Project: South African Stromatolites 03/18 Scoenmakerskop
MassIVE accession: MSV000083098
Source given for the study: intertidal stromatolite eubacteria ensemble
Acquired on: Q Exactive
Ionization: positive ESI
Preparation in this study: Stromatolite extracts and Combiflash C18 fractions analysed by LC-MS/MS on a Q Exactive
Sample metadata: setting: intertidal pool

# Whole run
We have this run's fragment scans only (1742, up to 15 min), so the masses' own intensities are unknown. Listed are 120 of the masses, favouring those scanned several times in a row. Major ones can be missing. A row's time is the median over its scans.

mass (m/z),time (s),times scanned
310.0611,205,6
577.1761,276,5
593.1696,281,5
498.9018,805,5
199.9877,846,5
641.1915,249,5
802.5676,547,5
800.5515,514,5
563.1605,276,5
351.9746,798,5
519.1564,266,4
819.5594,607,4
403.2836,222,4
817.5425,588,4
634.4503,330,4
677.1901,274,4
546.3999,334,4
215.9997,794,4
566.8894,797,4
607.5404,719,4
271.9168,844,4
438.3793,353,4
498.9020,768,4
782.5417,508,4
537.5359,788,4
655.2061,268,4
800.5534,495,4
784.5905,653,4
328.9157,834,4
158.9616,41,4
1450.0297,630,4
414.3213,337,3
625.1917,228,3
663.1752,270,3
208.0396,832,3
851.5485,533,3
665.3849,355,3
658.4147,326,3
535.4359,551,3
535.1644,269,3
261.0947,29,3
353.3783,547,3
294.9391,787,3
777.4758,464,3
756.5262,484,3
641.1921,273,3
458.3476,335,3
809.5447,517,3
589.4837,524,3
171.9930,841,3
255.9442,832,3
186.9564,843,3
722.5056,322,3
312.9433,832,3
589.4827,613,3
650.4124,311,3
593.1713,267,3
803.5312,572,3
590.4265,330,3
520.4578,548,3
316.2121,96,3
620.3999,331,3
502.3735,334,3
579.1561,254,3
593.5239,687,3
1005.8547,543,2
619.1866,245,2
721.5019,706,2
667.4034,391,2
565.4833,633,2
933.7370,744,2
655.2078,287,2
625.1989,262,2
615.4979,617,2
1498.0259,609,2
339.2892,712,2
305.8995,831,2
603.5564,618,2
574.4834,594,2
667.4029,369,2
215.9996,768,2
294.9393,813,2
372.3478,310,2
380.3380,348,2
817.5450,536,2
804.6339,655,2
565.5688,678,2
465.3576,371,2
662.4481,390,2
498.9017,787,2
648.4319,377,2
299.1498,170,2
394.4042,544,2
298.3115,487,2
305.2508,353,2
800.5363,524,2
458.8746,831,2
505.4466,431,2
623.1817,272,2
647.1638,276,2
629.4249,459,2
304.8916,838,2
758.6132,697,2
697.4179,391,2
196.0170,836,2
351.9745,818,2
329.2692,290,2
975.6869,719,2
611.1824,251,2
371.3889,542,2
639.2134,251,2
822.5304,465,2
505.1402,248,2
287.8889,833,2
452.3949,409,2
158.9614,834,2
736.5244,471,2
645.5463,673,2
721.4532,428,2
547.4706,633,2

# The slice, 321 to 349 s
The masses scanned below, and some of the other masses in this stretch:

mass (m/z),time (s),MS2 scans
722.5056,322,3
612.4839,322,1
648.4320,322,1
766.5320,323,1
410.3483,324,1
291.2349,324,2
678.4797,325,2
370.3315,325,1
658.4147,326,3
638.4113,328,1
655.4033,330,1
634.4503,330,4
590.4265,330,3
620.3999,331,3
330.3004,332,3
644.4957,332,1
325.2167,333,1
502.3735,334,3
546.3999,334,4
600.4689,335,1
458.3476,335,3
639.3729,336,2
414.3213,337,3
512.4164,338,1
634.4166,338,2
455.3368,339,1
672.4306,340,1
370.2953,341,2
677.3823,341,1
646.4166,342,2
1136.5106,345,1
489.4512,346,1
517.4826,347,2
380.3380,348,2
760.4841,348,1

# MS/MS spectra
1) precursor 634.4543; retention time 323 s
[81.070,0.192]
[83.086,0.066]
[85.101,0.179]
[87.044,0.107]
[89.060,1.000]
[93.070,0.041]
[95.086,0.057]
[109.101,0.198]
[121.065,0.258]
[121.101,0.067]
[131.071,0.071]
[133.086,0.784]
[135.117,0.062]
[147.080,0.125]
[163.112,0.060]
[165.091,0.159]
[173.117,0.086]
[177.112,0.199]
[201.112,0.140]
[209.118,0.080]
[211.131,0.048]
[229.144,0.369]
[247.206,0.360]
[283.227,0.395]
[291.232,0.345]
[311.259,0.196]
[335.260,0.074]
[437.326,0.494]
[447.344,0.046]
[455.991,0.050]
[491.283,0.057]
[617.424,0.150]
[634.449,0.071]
Level 3: C33H60O10 | [M+NH4]+ | Nonoxynol-9 or isomer | CCCCCCCCCc1ccc(OCCOCCOCCOCCOCCOCCOCCOCCOCCO)cc1. Belongs to Benzenoids > Phenol ethers.
Peaks:
85.101 = C6H13+
87.044 = C4H7O2+
89.060 = C4H9O2+
93.070 = C7H9+
121.065 = C8H9O+
131.071 = C6H11O3+
133.086 = C6H13O3+
147.080 = C10H11O+
163.112 = C11H15O+
165.091 = C10H13O2+
177.112 = C8H17O4+
209.118 = C12H17O3+
247.206 = C17H27O+
291.232 = C19H31O2+
617.424 = C33H61O10+ (NH3 lost)
634.449 = precursor

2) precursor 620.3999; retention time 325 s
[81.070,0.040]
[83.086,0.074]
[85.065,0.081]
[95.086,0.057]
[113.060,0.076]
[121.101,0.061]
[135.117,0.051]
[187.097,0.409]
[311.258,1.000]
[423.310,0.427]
Ranked ion formulas (unconfirmed): C31H58NO11+ 0.19. By mass alone: 135.117 C10H15+, 121.101 C9H13+, 113.060 C6H9O2+, 95.086 C7H11+, 85.065 C5H9O+, 83.086 C6H11+.

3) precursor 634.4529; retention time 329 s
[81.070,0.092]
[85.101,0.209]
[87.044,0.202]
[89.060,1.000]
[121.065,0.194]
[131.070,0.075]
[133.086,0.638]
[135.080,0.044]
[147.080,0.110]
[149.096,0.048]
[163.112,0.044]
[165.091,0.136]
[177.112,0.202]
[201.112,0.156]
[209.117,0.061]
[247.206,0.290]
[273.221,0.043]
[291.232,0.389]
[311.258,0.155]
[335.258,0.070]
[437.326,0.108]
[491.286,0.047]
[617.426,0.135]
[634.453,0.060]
Tentative: Nonoxynol-9 (C33H60O10, [M+NH4]+), CCCCCCCCCc1ccc(OCCOCCOCCOCCOCCOCCOCCOCCOCCO)cc1, or a close isomer.
Peaks:
85.101 = C6H13+
87.044 = C4H7O2+
89.060 = C4H9O2+
121.065 = C8H9O+
131.070 = C6H11O3+
133.086 = C6H13O3+
135.080 = C9H11O+
147.080 = C10H11O+
149.096 = C10H13O+
163.112 = C11H15O+
165.091 = C10H13O2+
177.112 = C8H17O4+
209.117 = C12H17O3+
247.206 = C17H27O+
273.221 = C19H29O+
291.232 = C19H31O2+
335.258 = C21H35O3+
491.286 = C24H43O10+ (C9H21N lost)
617.426 = C33H61O10+ (NH3 lost)
634.453 = precursor

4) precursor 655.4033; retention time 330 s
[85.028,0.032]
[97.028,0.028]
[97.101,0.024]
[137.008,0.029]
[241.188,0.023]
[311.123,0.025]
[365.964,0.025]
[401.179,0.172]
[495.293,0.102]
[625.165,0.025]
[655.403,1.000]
By mass alone: 97.101 C7H13+, 97.028 C5H5O2+, 85.028 C4H5O2+.

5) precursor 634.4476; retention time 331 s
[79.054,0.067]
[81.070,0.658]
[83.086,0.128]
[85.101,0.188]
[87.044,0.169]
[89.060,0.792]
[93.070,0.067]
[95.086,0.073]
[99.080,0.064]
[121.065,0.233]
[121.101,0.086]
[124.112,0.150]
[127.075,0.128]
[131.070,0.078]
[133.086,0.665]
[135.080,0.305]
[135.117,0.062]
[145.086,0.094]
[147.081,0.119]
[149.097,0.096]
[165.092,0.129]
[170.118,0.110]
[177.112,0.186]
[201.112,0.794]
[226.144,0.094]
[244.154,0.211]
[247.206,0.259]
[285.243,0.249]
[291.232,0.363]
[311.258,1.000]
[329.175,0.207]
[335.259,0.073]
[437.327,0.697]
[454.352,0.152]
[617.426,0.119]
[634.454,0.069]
By mass alone: 170.118 C9H16NO2+, 165.092 C10H13O2+, 149.097 C10H13O+, 145.086 C7H13O3+, 135.117 C10H15+, 135.080 C9H11O+, 133.086 C6H13O3+, 131.070 C6H11O3+, 127.075 C7H11O2+, 124.112 C8H14N+, 121.101 C9H13+, 121.065 C8H9O+, 99.080 C6H11O+, 95.086 C7H11+, 93.070 C7H9+, 89.060 C4H9O2+, 87.044 C4H7O2+, 85.101 C6H13+, 83.086 C6H11+, 81.070 C6H9+, 79.054 C6H7+. Possible markers: 133.086 (polyethylene glycol unit), 89.060 (polyethylene glycol unit).

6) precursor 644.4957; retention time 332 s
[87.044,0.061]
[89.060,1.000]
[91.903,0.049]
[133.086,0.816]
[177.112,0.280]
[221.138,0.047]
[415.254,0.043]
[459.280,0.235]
C32H70NO11+; most likely C32H66O11 as [M+NH4]+. No structure assigned. Class: Organooxygen compounds.
Chance of each structure for C32H66O11 [M+NH4]+:
CCCCCCCCCCCCOCCOCCOCCOCCOCCOCCOCCOCCOCCOCCO, p=37%
CC(C)CC(C)CC(CC(C)C)OCCOCCOCCOCCOCCOCCOCCOCCOCCOCCO, p=6%
CCCCCCCCCCC(C)OCCOCCOCCOCCOCCOCCOCCOCCOCCOCCO (in silico), p=4%
other, p=53%
Peaks:
87.044 = C4H7O2+
89.060 = C4H9O2+
133.086 = C6H13O3+
177.112 = C8H17O4+
221.138 = C10H21O5+
415.254 = C18H39O10+
459.280 = C20H43O11+ (C12H27N lost)

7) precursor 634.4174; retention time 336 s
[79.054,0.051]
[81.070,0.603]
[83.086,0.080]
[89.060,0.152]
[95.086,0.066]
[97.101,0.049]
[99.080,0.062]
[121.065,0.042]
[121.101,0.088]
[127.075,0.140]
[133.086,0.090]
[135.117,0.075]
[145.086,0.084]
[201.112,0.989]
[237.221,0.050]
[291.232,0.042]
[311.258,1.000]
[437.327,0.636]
C32H60NO11+; most likely C32H56O11 as [M+NH4]+. No structure assigned.
Peaks:
79.054 = C6H7+
81.070 = C6H9+
83.086 = C6H11+
89.060 = C4H9O2+
95.086 = C7H11+
97.101 = C7H13+
99.080 = C6H11O+
121.065 = C8H9O+
121.101 = C9H13+
127.075 = C7H11O2+
133.086 = C6H13O3+
135.117 = C10H15+
145.086 = C7H13O3+
201.112 = C10H17O4+
237.221 = C16H29O+
291.232 = C19H31O2+
311.258 = C19H35O3+
437.327 = C26H45O5+ (C6H15NO6 lost)

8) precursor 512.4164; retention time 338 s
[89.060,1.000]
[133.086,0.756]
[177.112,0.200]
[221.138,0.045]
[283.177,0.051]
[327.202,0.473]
C26H58NO8+; most likely C26H54O8 as [M+NH4]+. No structure assigned. Class: Organooxygen compounds.
Peaks:
89.060 = C4H9O2+
133.086 = C6H13O3+
177.112 = C8H17O4+
221.138 = C10H21O5+
327.202 = C14H31O8+ (C12H27N lost)

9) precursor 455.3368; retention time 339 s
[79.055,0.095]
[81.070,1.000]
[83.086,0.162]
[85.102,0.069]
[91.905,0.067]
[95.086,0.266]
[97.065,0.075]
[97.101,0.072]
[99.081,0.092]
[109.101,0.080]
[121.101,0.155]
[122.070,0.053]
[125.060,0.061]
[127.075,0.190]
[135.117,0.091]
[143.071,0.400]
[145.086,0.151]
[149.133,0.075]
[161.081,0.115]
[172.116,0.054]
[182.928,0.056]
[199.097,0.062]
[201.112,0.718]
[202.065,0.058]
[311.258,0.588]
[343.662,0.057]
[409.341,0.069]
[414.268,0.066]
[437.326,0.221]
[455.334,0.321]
Ion formula probably C26H47O6+.
Peaks:
79.055 = C6H7+
81.070 = C6H9+
83.086 = C6H11+
85.102 = C6H13+
95.086 = C7H11+
97.065 = C6H9O+
97.101 = C7H13+
99.081 = C6H11O+
109.101 = C8H13+
121.101 = C9H13+
125.060 = C7H9O2+
127.075 = C7H11O2+
135.117 = C10H15+
143.071 = C7H11O3+
145.086 = C7H13O3+
149.133 = C11H17+
161.081 = C7H13O4+
199.097 = C10H15O4+
201.112 = C10H17O4+
311.258 = C19H35O3+ (C7H12O3 lost)
437.326 = C26H45O5+ (H2O lost)
455.334 = precursor

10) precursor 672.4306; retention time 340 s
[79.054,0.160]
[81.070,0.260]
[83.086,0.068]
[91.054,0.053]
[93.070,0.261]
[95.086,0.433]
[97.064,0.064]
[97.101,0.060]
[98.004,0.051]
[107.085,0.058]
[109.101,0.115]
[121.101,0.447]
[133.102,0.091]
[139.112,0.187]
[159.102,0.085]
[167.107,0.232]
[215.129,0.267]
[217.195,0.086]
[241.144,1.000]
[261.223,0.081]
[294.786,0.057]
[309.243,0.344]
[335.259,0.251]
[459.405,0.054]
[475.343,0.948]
Ranked ion formulas (unconfirmed): C35H62NO11+ 0.30. By mass alone: 159.102 C8H15O3+, 139.112 C9H15O+, 133.102 C10H13+, 121.101 C9H13+, 109.101 C8H13+, 107.085 C8H11+, 97.101 C7H13+, 95.086 C7H11+, 93.070 C7H9+, 91.054 C7H7+, 83.086 C6H11+, 81.070 C6H9+, 79.054 C6H7+.

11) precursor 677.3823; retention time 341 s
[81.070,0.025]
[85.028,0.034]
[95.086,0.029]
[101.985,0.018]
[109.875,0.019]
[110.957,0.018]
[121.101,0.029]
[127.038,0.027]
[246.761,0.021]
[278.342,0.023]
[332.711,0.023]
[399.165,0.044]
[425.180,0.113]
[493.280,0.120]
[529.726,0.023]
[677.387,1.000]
Ranked ion formulas (unconfirmed): C37H58O9P+ 0.36. By mass alone: 121.101 C9H13+, 95.086 C7H11+, 85.028 C4H5O2+, 81.070 C6H9+.

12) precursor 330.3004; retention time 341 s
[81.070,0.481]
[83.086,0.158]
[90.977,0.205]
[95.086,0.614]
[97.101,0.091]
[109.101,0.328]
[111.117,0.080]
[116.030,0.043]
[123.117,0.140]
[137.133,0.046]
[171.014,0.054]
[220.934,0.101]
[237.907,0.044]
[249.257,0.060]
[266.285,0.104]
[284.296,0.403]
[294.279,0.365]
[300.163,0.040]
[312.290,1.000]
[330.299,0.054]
C19H40NO3+; most likely C19H39NO3 as [M+H]+. No structure assigned.
Chance of each structure for C19H39NO3 [M+H]+:
N-[(2S,3R)-1,3-dihydroxyoctadecan-2-yl]formamide, CCCCCCCCCCCCCCCC(O)C(CO)NC=O, p=26%
other, p=74%
Peaks:
81.070 = C6H9+
83.086 = C6H11+
95.086 = C7H11+
97.101 = C7H13+
109.101 = C8H13+
111.117 = C8H15+
123.117 = C9H15+
137.133 = C10H17+
266.285 = C18H36N+ (CH2O2 + H2O lost)
284.296 = C18H38NO+ (CH2O2 lost)
294.279 = C19H36NO+ (2 H2O lost)
312.290 = C19H38NO2+ (H2O lost)
330.299 = precursor

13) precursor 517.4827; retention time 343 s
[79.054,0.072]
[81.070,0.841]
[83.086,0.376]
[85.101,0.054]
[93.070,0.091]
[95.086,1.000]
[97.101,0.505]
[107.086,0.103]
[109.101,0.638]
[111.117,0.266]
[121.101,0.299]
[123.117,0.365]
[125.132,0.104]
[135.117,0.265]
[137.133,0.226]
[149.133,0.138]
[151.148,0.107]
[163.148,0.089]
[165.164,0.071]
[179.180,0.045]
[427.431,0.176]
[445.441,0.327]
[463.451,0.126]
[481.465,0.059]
C31H65O5+; most likely C31H64O5 as [M+H]+. No structure assigned. Class: Fatty Acyls.
Peaks:
79.054 = C6H7+
81.070 = C6H9+
83.086 = C6H11+
85.101 = C6H13+
93.070 = C7H9+
95.086 = C7H11+
97.101 = C7H13+
107.086 = C8H11+
109.101 = C8H13+
111.117 = C8H15+
121.101 = C9H13+
123.117 = C9H15+
125.132 = C9H17+
135.117 = C10H15+
137.133 = C10H17+
149.133 = C11H17+
151.148 = C11H19+
163.148 = C12H19+
165.164 = C12H21+
179.180 = C13H23+
427.431 = C31H55+
445.441 = C31H57O+
463.451 = C31H59O2+ (3 H2O lost)

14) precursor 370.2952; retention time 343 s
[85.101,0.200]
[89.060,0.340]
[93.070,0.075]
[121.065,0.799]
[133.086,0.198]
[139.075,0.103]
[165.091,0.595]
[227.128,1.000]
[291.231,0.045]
C21H40NO4+; most likely C21H36O4 as [M+NH4]+. No structure assigned. Class: Phenol ethers.
Chance of each structure for C21H36O4 [M+NH4]+:
CCCCCCC(C)(C)c1ccc(OCCOCCOCCO)cc1, p=29%
other, p=71%
Peaks:
85.101 = C6H13+
93.070 = C7H9+
121.065 = C8H9O+
139.075 = C8H11O2+
165.091 = C10H13O2+
227.128 = C12H19O4+ (C9H21N lost)
291.231 = C19H31O2+

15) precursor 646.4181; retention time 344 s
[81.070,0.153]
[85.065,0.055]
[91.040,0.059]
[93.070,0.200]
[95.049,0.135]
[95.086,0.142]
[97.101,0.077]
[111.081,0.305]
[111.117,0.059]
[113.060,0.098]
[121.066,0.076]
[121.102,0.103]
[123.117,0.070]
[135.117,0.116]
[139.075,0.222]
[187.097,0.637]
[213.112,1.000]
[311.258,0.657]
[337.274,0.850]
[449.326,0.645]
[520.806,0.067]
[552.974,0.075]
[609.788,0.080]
Ranked ion formulas (unconfirmed): C33H60NO11+ 0.39. By mass alone: 135.117 C10H15+, 123.117 C9H15+, 121.102 C9H13+, 113.060 C6H9O2+, 111.117 C8H15+, 111.081 C7H11O+, 97.101 C7H13+, 95.086 C7H11+, 95.049 C6H7O+, 93.070 C7H9+, 91.040 C3H7O3+, 85.065 C5H9O+, 81.070 C6H9+.

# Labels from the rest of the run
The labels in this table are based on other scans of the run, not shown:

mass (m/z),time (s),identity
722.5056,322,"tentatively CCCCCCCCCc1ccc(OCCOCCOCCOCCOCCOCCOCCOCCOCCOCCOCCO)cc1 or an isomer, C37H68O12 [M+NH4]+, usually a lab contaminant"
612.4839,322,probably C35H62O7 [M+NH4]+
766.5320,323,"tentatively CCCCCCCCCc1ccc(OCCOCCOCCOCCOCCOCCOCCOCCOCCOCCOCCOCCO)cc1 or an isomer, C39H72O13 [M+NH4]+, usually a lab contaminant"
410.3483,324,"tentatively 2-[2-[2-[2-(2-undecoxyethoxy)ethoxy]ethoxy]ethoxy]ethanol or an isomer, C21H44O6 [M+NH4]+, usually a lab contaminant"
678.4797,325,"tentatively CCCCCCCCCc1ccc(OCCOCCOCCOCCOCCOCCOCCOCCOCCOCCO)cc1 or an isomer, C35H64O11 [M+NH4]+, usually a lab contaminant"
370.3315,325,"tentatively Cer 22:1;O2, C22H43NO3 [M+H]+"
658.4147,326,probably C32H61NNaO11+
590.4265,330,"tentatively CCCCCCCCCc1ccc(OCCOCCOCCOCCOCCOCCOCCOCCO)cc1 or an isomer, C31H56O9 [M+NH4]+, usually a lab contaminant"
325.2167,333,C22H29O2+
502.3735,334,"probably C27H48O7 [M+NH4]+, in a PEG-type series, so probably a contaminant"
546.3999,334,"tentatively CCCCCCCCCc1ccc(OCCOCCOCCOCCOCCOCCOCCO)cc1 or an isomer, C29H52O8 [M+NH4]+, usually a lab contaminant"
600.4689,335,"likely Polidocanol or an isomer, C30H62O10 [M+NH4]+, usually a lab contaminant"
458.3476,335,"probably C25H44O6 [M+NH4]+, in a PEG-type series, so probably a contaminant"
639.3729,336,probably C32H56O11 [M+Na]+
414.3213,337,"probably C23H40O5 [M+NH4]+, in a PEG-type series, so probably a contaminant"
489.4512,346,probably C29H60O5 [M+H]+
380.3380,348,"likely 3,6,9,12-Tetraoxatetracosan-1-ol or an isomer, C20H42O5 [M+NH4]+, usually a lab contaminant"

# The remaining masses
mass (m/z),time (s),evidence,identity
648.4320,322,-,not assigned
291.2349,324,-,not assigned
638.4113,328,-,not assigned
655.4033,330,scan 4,not assigned
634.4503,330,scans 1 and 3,"tentatively Nonoxynol-9 or an isomer, C33H60O10 [M+NH4]+, usually a lab contaminant"
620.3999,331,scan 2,not assigned
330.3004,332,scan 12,probably C19H39NO3 [M+H]+
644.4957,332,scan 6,"probably C32H66O11 [M+NH4]+, in a PEG-type series, so probably a contaminant"
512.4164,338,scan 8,"probably C26H54O8 [M+NH4]+, in a PEG-type series, so probably a contaminant"
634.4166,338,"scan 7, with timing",probably [M+NH4]+ of the molecule that gives 639.3729 (C32H56O11)
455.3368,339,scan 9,tentatively C26H47O6+
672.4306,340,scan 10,not assigned
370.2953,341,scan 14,"probably C21H36O4 [M+NH4]+, in a PEG-type series, so probably a contaminant"
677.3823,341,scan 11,not assigned
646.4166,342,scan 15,not assigned
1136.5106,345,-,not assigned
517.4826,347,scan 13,probably C31H64O5 [M+H]+
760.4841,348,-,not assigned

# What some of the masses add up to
- At 336 s, 2 masses probably come from one molecule, C32H56O11: 639.3729 [M+Na]+ and 634.4166 [M+NH4]+.